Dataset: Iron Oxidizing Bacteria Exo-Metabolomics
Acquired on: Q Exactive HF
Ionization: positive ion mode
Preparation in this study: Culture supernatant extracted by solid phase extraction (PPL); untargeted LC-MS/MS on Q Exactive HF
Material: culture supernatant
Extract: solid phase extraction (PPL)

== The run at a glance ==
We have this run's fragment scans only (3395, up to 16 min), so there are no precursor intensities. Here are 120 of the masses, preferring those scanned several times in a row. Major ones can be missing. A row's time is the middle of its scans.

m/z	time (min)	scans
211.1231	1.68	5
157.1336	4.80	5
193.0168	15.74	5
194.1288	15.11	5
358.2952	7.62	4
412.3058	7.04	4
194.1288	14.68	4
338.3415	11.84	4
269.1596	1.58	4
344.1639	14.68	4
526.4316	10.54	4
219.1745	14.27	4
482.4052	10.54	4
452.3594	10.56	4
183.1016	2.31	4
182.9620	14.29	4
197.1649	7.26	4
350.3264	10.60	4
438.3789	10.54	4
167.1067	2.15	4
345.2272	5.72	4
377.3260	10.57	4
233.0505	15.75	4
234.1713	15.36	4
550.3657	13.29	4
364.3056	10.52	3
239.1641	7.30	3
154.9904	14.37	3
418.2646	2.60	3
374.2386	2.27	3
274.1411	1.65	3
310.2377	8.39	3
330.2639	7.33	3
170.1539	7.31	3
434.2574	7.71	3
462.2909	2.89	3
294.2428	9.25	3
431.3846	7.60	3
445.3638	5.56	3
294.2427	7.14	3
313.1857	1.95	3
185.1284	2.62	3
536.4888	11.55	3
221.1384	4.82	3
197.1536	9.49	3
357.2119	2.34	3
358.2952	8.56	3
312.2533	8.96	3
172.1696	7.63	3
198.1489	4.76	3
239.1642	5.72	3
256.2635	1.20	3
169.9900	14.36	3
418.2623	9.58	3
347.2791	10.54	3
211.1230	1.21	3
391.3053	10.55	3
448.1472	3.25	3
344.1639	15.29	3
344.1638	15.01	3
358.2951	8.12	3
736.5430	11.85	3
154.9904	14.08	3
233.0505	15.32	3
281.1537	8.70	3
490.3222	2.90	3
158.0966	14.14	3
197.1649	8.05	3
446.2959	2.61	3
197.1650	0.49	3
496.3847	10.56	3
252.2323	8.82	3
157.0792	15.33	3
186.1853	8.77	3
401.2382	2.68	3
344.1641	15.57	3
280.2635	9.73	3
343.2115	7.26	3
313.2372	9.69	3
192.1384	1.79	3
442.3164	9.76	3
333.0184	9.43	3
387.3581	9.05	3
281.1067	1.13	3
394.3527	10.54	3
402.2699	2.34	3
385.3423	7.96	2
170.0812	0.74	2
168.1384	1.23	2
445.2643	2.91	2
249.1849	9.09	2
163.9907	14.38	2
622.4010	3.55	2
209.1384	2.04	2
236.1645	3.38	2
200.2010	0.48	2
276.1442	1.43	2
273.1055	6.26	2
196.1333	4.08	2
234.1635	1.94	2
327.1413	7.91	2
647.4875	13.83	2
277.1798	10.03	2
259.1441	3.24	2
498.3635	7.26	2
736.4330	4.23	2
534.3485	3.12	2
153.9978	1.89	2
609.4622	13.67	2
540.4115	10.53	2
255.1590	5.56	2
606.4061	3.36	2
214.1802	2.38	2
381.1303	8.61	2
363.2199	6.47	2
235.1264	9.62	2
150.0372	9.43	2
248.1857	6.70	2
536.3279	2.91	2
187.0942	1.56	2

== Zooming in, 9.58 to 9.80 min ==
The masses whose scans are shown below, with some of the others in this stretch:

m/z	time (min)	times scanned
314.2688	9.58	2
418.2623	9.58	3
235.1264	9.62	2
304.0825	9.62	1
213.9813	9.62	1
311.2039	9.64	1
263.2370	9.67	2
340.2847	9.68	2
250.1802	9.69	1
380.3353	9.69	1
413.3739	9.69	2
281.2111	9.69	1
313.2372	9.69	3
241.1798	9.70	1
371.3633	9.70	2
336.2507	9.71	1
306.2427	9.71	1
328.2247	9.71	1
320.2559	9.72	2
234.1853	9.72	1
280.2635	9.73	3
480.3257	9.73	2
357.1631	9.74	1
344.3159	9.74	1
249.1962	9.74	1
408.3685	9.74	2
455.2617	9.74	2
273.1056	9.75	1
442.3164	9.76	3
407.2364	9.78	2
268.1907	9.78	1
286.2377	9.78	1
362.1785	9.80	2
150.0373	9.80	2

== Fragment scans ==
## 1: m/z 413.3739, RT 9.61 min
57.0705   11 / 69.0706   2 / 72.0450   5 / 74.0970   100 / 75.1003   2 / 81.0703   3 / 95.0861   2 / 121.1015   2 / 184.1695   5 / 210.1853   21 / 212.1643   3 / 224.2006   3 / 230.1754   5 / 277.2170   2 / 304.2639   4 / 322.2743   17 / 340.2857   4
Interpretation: Formula candidates: C24H49N2O3+ 0.69. If right, neutral C24H48N2O3, [M+H]+. If C24H49N2O3+: assigned product ions: 230.1754 C12H24NO3+, 210.1853 C13H24NO+, 184.1695 C11H22NO+, 74.0970 C4H12N+, 72.0450 C3H6NO+, 57.0705 C4H9+. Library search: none.

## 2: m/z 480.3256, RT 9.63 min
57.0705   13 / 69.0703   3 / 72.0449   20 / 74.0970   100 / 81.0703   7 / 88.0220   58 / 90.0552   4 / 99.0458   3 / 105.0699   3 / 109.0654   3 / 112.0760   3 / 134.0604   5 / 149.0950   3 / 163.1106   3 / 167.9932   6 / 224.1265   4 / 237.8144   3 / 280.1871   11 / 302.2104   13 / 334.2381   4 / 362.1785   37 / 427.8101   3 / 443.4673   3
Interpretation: Low-mass fragments fit 81.0703 C6H9+, 74.0970 C4H12N+, 72.0449 C3H6NO+, 57.0705 C4H9+. Formula candidates: C26H46N3O3S+ 0.38. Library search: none.

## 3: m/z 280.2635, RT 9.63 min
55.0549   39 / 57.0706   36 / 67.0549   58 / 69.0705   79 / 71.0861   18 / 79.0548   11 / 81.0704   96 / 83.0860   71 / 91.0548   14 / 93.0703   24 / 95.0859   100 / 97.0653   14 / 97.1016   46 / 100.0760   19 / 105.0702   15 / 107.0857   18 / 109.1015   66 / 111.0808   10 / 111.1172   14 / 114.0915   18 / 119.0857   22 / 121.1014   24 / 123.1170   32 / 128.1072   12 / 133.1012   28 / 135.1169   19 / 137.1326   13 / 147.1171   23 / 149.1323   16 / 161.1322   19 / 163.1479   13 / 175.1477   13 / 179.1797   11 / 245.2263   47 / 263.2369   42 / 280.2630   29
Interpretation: The ion is C18H34NO+. Likely class: Fatty Acyls.
Assigned peaks:
- 280.2630 C18H34NO+ precursor
- 263.2369 C18H31O+ (NH3 lost)
- 245.2263 C18H29+ (H2O + NH3 lost)
- 179.1797 C13H23+
- 163.1479 C12H19+
- 149.1323 C11H17+
- 147.1171 C11H15+
- 137.1326 C10H17+
- 135.1169 C10H15+
- 133.1012 C10H13+
- 128.1072 C7H14NO+
- 123.1170 C9H15+
- 121.1014 C9H13+
- 119.0857 C9H11+
- 114.0915 C6H12NO+
- 111.1172 C8H15+
- 111.0808 C7H11O+
- 109.1015 C8H13+
- 107.0857 C8H11+
- 105.0702 C8H9+
- 100.0760 C5H10NO+
- 97.1016 C7H13+
- 97.0653 C6H9O+
- 95.0859 C7H11+
- 93.0703 C7H9+
- 91.0548 C7H7+
- 83.0860 C6H11+
- 81.0704 C6H9+
- 79.0548 C6H7+
- 71.0861 C5H11+
- 69.0705 C5H9+
- 67.0549 C5H7+
- 57.0706 C4H9+
- 55.0549 C4H7+

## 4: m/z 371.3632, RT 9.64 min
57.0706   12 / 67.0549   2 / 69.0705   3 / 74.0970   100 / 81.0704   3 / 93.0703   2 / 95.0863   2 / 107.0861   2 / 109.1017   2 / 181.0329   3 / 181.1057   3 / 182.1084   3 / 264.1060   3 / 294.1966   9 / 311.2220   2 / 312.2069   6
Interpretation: Best ion formula, uncertain: C22H47N2O2+.
Assigned peaks:
- 74.0970 C4H12N+
- 57.0706 C4H9+

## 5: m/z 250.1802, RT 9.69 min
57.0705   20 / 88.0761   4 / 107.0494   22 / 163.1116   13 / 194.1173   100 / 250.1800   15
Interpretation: Likely formula C15H23NO2 ([M+H]+, ion C15H24NO2+). Likely class: Benzene and substituted derivatives.
Assigned peaks:
- 250.1800 C15H24NO2+ precursor
- 194.1173 C11H16NO2+ (C4H8 lost)
- 163.1116 C11H15O+ (C4H9NO lost)
- 107.0494 C7H7O+
- 57.0705 C4H9+

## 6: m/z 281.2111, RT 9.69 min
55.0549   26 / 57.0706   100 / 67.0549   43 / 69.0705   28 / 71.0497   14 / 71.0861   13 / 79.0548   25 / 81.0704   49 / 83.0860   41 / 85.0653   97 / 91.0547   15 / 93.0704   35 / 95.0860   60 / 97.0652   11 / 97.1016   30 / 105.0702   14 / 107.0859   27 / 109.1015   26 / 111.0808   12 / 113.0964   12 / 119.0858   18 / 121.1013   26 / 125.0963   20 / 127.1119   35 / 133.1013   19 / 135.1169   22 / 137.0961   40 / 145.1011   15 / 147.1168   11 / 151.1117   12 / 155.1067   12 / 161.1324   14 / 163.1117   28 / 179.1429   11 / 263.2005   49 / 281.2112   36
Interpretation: The ion is C17H29O3+.
Assigned peaks:
- 281.2112 C17H29O3+ precursor
- 263.2005 C17H27O2+ (H2O lost)
- 179.1429 C12H19O+
- 163.1117 C11H15O+
- 161.1324 C12H17+
- 155.1067 C9H15O2+
- 151.1117 C10H15O+
- 147.1168 C11H15+
- 145.1011 C11H13+
- 137.0961 C9H13O+
- 135.1169 C10H15+
- 133.1013 C10H13+
- 127.1119 C8H15O+
- 125.0963 C8H13O+
- 121.1013 C9H13+
- 119.0858 C9H11+
- 113.0964 C7H13O+
- 111.0808 C7H11O+
- 109.1015 C8H13+
- 107.0859 C8H11+
- 105.0702 C8H9+
- 97.1016 C7H13+
- 97.0652 C6H9O+
- 95.0860 C7H11+
- 93.0704 C7H9+
- 91.0547 C7H7+
- 85.0653 C5H9O+
- 83.0860 C6H11+
- 81.0704 C6H9+
- 79.0548 C6H7+
- 71.0861 C5H11+
- 71.0497 C4H7O+
- 69.0705 C5H9+
- 67.0549 C5H7+
- 57.0706 C4H9+
- 55.0549 C4H7+

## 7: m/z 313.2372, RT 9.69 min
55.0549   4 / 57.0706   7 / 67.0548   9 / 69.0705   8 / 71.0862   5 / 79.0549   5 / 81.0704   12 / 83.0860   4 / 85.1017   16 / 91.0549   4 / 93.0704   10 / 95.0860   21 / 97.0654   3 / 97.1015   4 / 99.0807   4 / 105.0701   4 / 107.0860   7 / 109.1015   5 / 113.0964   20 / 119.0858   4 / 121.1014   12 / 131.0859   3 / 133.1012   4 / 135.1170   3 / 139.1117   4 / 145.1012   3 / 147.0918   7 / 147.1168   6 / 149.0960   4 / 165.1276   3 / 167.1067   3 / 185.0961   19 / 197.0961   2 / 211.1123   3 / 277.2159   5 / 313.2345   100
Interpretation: Precursor loses 2 H2O to 277.2159. Low-mass fragments fit 165.1276 C11H17O+, 147.0918 C9H11N2+, 139.1117 C9H15O+, 135.1170 C10H15+, 121.1014 C9H13+, 113.0964 C7H13O+, 109.1015 C8H13+, 107.0860 C8H11+, 105.0701 C8H9+, 99.0807 C6H11O+, 97.1015 C7H13+, 97.0654 C6H9O+, 95.0860 C7H11+, 93.0704 C7H9+, 91.0549 C7H7+, 85.1017 C6H13+, 83.0860 C6H11+, 81.0704 C6H9+, 79.0549 C6H7+, 71.0862 C5H11+, 69.0705 C5H9+, 67.0548 C5H7+. No confident formula. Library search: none.

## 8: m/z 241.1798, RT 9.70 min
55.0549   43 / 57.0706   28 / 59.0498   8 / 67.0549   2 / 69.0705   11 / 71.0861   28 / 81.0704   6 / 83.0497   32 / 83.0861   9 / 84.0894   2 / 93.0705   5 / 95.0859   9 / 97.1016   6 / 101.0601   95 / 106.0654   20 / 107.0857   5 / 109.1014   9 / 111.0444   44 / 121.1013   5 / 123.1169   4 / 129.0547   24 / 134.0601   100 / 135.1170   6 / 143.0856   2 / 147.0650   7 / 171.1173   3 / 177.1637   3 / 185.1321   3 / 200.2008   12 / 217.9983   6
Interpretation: The ion is C14H25O3+.
Assigned peaks:
- 135.1170 C10H15+
- 129.0547 C6H9O3+
- 123.1169 C9H15+
- 121.1013 C9H13+
- 111.0444 C6H7O2+
- 109.1014 C8H13+
- 107.0857 C8H11+
- 101.0601 C5H9O2+
- 97.1016 C7H13+
- 95.0859 C7H11+
- 93.0705 C7H9+
- 83.0861 C6H11+
- 83.0497 C5H7O+
- 81.0704 C6H9+
- 71.0861 C5H11+
- 69.0705 C5H9+
- 59.0498 C3H7O+
- 57.0706 C4H9+
- 55.0549 C4H7+

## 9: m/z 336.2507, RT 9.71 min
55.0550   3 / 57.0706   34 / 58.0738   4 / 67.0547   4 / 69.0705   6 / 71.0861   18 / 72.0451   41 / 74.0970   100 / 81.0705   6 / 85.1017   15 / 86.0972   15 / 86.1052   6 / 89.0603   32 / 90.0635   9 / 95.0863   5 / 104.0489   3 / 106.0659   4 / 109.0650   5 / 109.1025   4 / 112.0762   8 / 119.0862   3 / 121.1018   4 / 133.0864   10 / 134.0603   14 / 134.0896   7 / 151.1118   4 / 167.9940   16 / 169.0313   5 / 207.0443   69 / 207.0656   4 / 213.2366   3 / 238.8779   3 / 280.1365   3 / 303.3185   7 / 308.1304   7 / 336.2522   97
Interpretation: Likely formula C18H35NO3 ([M+Na]+, ion C18H35NNaO3+). Likely class: Fatty Acyls. Another ion of the same compound would help confirm this.
Assigned peaks:
- 336.2522 C18H35NNaO3+ precursor
- 112.0762 C6H10NO+
- 109.1025 C8H13+
- 109.0650 C7H9O+
- 95.0863 C7H11+
- 86.0972 C5H12N+
- 85.1017 C6H13+
- 81.0705 C6H9+
- 74.0970 C4H12N+
- 72.0451 C3H6NO+
- 71.0861 C5H11+
- 69.0705 C5H9+
- 57.0706 C4H9+

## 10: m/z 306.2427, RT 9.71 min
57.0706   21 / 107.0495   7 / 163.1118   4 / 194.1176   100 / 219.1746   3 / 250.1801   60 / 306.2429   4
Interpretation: The ion is C19H32NO2+. Likely class: Benzene and substituted derivatives.
Assigned peaks:
- 306.2429 C19H32NO2+ precursor
- 250.1801 C15H24NO2+ (C4H8 lost)
- 194.1176 C11H16NO2+
- 163.1118 C11H15O+
- 107.0495 C7H7O+
- 57.0706 C4H9+

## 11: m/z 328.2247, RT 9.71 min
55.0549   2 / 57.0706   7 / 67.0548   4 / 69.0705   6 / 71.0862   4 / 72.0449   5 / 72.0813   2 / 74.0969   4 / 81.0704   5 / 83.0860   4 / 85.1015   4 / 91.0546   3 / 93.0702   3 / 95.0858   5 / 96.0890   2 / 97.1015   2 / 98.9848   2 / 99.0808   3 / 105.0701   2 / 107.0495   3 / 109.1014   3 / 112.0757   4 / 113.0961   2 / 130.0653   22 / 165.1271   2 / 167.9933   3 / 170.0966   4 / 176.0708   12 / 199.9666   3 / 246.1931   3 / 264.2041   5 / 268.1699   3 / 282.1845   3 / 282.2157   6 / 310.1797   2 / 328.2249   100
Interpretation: [M+Na]+ of C19H31NO2; best candidate, uncertain: CN(C)C(=O)CCc1cc(C(C)(C)C)c(O)c(C(C)(C)C)c1. Another ion of the same compound would help confirm this.
Assigned peaks:
- 328.2249 C19H31NNaO2+ precursor
- 282.1845 C17H25NNaO+ (C2H6O lost)
- 170.0966 C12H12N+
- 165.1271 C11H17O+
- 130.0653 C9H8N+
- 113.0961 C7H13O+
- 112.0757 C6H10NO+
- 109.1014 C8H13+
- 107.0495 C7H7O+
- 105.0701 C8H9+
- 99.0808 C6H11O+
- 97.1015 C7H13+
- 95.0858 C7H11+
- 93.0702 C7H9+
- 91.0546 C7H7+
- 85.1015 C6H13+
- 83.0860 C6H11+
- 81.0704 C6H9+
- 74.0969 C4H12N+
- 72.0813 C4H10N+
- 72.0449 C3H6NO+
- 71.0862 C5H11+
- 69.0705 C5H9+
- 67.0548 C5H7+
- 57.0706 C4H9+
- 55.0549 C4H7+

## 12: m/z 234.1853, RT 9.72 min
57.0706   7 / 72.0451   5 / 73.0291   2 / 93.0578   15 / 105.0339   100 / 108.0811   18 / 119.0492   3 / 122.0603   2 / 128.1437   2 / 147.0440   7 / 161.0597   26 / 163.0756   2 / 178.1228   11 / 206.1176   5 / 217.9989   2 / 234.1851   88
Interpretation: Likely formula C15H23NO ([M+H]+, ion C15H24NO+).
Chance of each structure for C15H23NO [M+H]+:
- 38% N,N-dibutylbenzamide, CCCCN(CCCC)C(=O)c1ccccc1
- 13% N-(5-methylheptyl)benzamide, CCC(C)CCCCNC(=O)c1ccccc1
- 9% N-(6-methylheptyl)benzamide, CC(C)CCCCCNC(=O)c1ccccc1
- 5% N-octylbenzamide, CCCCCCCCNC(=O)c1ccccc1
- 35% other
Assigned peaks:
- 234.1851 C15H24NO+ precursor
- 178.1228 C11H16NO+ (C4H8 lost)
- 108.0811 C7H10N+
- 105.0339 C7H5O+
- 93.0578 C6H7N+•
- 72.0451 C3H6NO+
- 57.0706 C4H9+

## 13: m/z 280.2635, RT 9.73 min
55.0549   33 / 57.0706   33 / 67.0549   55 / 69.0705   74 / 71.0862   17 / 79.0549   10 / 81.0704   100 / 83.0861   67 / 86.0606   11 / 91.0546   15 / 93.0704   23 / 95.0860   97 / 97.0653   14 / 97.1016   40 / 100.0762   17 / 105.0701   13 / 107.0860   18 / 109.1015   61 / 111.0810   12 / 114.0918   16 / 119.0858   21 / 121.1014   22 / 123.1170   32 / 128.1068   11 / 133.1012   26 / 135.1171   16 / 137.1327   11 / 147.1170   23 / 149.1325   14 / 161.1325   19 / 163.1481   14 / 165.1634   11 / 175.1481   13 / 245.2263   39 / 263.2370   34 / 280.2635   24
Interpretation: The ion is C18H34NO+. Likely class: Fatty Acyls.
Assigned peaks:
- 280.2635 C18H34NO+ precursor
- 263.2370 C18H31O+ (NH3 lost)
- 245.2263 C18H29+ (H2O + NH3 lost)
- 165.1634 C12H21+
- 163.1481 C12H19+
- 149.1325 C11H17+
- 147.1170 C11H15+
- 137.1327 C10H17+
- 135.1171 C10H15+
- 133.1012 C10H13+
- 128.1068 C7H14NO+
- 123.1170 C9H15+
- 121.1014 C9H13+
- 119.0858 C9H11+
- 114.0918 C6H12NO+
- 111.0810 C7H11O+
- 109.1015 C8H13+
- 107.0860 C8H11+
- 105.0701 C8H9+
- 100.0762 C5H10NO+
- 97.1016 C7H13+
- 97.0653 C6H9O+
- 95.0860 C7H11+
- 93.0704 C7H9+
- 91.0546 C7H7+
- 86.0606 C4H8NO+
- 83.0861 C6H11+
- 81.0704 C6H9+
- 79.0549 C6H7+
- 71.0862 C5H11+
- 69.0705 C5H9+
- 67.0549 C5H7+
- 57.0706 C4H9+
- 55.0549 C4H7+

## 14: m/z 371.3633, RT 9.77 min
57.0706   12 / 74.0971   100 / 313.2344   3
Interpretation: Best ion formula, uncertain: C22H47N2O2+.
Assigned peaks:
- 74.0971 C4H12N+
- 57.0706 C4H9+

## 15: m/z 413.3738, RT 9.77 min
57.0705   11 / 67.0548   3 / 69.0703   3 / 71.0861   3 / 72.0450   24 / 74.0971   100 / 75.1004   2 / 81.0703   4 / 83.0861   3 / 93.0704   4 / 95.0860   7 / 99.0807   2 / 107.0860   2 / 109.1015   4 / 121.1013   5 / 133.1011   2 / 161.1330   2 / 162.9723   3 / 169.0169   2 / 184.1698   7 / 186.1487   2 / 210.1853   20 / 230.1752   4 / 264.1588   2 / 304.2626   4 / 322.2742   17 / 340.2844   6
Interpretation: Formula candidates: C24H49N2O3+ 0.72. If right, neutral C24H48N2O3, [M+H]+. If C24H49N2O3+: assigned product ions: 230.1752 C12H24NO3+, 210.1853 C13H24NO+, 184.1698 C11H22NO+, 121.1013 C9H13+, 95.0860 C7H11+, 81.0703 C6H9+, 74.0971 C4H12N+, 72.0450 C3H6NO+, 57.0705 C4H9+. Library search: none.

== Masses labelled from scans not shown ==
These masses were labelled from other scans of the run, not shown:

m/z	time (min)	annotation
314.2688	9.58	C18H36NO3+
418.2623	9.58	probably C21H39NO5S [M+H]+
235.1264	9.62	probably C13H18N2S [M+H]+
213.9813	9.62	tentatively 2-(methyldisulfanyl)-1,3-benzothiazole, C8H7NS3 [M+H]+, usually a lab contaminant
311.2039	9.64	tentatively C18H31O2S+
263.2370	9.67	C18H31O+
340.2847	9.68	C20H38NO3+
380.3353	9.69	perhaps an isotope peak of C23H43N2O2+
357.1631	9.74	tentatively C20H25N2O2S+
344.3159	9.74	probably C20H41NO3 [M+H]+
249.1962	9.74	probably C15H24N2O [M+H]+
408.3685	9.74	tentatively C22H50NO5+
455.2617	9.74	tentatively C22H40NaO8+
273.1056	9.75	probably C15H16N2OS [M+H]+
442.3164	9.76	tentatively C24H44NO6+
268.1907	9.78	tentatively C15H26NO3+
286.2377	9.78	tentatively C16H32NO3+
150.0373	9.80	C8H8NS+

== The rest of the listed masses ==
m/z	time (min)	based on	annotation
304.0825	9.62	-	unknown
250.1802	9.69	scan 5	probably C15H23NO2 [M+H]+
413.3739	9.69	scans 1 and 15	unknown
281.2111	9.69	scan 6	C17H29O3+
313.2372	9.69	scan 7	unknown
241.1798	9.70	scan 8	C14H25O3+
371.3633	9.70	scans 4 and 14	tentatively C22H47N2O2+
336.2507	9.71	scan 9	probably C18H35NO3 [M+Na]+
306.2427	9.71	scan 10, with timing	probably [M+H]+ of the molecule that gives 328.2247 (tentatively CN(C)C(=O)CCc1cc(C(C)(C)C)c(O)c(C(C)(C)C)c1), usually a lab contaminant
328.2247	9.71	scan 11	tentatively CN(C)C(=O)CCc1cc(C(C)(C)C)c(O)c(C(C)(C)C)c1, C19H31NO2 [M+Na]+, usually a lab contaminant
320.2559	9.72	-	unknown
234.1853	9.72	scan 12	probably C15H23NO [M+H]+
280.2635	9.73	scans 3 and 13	C18H34NO+
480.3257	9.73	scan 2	unknown
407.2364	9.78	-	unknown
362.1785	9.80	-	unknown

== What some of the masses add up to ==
- At 9.71 min, 2 masses probably come from one molecule, tentatively CN(C)C(=O)CCc1cc(C(C)(C)C)c(O)c(C(C)(C)C)c1 (C19H31NO2), usually a lab contaminant: 328.2247 [M+Na]+ and 306.2427 [M+H]+.